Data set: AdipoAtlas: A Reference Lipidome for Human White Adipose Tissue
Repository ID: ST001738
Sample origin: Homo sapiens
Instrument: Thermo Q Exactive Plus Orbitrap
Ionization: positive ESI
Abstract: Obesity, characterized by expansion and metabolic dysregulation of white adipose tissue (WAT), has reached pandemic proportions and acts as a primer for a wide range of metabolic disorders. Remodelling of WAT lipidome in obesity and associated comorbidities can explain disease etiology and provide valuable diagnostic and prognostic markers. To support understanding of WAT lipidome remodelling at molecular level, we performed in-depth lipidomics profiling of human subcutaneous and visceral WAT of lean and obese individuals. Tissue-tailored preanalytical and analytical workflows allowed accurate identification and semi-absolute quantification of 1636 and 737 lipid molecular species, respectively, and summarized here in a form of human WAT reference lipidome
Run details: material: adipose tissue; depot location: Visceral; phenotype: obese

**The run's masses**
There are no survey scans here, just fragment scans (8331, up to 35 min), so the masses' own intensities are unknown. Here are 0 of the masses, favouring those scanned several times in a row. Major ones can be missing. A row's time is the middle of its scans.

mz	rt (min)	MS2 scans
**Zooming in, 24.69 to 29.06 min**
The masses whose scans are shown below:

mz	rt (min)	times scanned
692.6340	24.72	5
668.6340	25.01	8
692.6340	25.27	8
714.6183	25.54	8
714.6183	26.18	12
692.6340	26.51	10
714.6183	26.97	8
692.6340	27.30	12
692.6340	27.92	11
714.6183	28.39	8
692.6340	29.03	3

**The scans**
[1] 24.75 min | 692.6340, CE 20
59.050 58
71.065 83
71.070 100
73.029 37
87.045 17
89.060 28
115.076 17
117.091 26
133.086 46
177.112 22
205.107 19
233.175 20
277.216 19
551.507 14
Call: Tentative composition C47H82NO2+. A better scan would help confirm this. Some main peaks are unassigned, so the spectrum may be mixed.

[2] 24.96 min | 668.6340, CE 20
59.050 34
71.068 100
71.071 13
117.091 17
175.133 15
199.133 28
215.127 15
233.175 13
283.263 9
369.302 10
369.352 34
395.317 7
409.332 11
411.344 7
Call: The ion is C45H82NO2+. A better scan would help confirm this. Some main peaks are unassigned, so the spectrum may be mixed.

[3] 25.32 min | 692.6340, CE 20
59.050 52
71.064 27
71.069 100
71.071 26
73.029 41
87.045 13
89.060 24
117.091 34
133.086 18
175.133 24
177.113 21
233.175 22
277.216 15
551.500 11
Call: Tentative composition C47H82NO2+. A better scan would help confirm this. (p = 0.69).
Peaks:
- 277.216 C18H29O2+
- 117.091 C6H13O2+
- 87.045 C4H7O2+
- 73.029 C3H5O2+
- 59.050 C3H7O+

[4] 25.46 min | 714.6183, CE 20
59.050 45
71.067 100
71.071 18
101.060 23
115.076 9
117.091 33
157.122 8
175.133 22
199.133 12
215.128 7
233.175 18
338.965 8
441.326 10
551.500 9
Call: Tentative composition C47H81NNaO2+. This ion alone may not settle the call. (p = 0.52).
Peaks:
- 117.091 C6H13O2+
- 115.076 C6H11O2+
- 101.060 C5H9O2+
- 59.050 C3H7O+

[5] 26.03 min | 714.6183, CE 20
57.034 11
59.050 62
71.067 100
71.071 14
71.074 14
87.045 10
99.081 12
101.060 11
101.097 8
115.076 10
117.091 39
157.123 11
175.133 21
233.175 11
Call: Tentative composition C47H81NNaO2+. This ion alone may not settle the call. (p = 0.64).
Peaks:
- 117.091 C6H13O2+
- 115.076 C6H11O2+
- 101.097 C6H13O+
- 101.060 C5H9O2+
- 99.081 C6H11O+
- 87.045 C4H7O2+
- 59.050 C3H7O+
- 57.034 C3H5O+

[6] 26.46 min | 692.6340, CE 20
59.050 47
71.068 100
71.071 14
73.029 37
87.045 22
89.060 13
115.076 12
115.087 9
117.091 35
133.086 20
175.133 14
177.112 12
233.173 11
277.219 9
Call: Tentative composition C47H82NO2+. A better scan would help confirm this.

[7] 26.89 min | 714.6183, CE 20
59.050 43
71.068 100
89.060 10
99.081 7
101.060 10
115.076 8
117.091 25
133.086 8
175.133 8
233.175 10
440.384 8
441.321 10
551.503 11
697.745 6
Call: Tentative composition C47H81NNaO2+. This ion alone may not settle the call. (p = 0.60).
Peaks:
- 440.384 C28H51NNaO+
- 117.091 C6H13O2+
- 115.076 C6H11O2+
- 101.060 C5H9O2+
- 99.081 C6H11O+
- 59.050 C3H7O+

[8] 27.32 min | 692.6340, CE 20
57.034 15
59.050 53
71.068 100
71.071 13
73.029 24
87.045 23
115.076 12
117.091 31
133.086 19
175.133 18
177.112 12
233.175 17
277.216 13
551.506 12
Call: Tentative composition C47H82NO2+. A better scan would help confirm this. (p = 0.69).
Peaks:
- 277.216 C18H29O2+
- 117.091 C6H13O2+
- 115.076 C6H11O2+
- 87.045 C4H7O2+
- 73.029 C3H5O2+
- 59.050 C3H7O+
- 57.034 C3H5O+

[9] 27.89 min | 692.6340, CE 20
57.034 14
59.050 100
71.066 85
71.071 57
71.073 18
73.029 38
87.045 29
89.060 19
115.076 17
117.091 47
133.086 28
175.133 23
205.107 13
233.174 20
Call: Tentative composition C47H82NO2+. A better scan would help confirm this. (p = 0.69).
Possible structures for C47H78O2 [M+NH4]+ (probability):
- 6% CCCCCC=CCC=CCC=CCCCCC(=O)OC1CCC2(C)C(=CCC3C2CCC2(C)C(C(C)CCC(CC)C(C)C)CCC32)C1
- 94% something else
Peaks:
- 117.091 C6H13O2+
- 115.076 C6H11O2+
- 87.045 C4H7O2+
- 73.029 C3H5O2+
- 59.050 C3H7O+
- 57.034 C3H5O+

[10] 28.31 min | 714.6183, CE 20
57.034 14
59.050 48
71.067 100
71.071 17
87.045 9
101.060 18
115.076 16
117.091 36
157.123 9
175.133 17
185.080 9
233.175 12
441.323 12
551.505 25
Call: Tentative composition C47H81NNaO2+. This ion alone may not settle the call. (p = 0.58).
Peaks:
- 117.091 C6H13O2+
- 115.076 C6H11O2+
- 101.060 C5H9O2+
- 87.045 C4H7O2+
- 59.050 C3H7O+
- 57.034 C3H5O+

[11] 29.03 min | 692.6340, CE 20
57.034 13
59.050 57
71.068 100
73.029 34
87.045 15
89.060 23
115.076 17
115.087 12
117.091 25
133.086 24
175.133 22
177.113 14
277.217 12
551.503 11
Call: Tentative composition C47H82NO2+. A better scan would help confirm this. (p = 0.69).
Peaks:
- 277.217 C18H29O2+
- 117.091 C6H13O2+
- 115.076 C6H11O2+
- 87.045 C4H7O2+
- 73.029 C3H5O2+
- 59.050 C3H7O+
- 57.034 C3H5O+

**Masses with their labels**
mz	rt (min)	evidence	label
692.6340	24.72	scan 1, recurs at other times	tentatively C47H82NO2+ (the spectrum may be mixed) (perhaps background, or a peak's tail)
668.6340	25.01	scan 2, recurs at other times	probably C45H82NO2+ (the spectrum may be mixed) (perhaps background, or a peak's tail)
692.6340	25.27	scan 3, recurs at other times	tentatively C47H82NO2+ (perhaps background, or a peak's tail)
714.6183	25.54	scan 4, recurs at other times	tentatively C47H81NNaO2+ (perhaps background, or a peak's tail)
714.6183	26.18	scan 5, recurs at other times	tentatively C47H81NNaO2+ (perhaps background, or a peak's tail)
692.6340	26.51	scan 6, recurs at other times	tentatively C47H82NO2+ (perhaps background, or a peak's tail)
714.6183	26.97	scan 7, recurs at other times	tentatively C47H81NNaO2+ (perhaps background, or a peak's tail)
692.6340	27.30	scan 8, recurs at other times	tentatively C47H82NO2+ (perhaps background, or a peak's tail)
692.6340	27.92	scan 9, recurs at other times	tentatively C47H82NO2+ (perhaps background, or a peak's tail)
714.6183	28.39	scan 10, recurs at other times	tentatively C47H81NNaO2+ (perhaps background, or a peak's tail)
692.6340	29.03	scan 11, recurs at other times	tentatively C47H82NO2+ (perhaps background, or a peak's tail)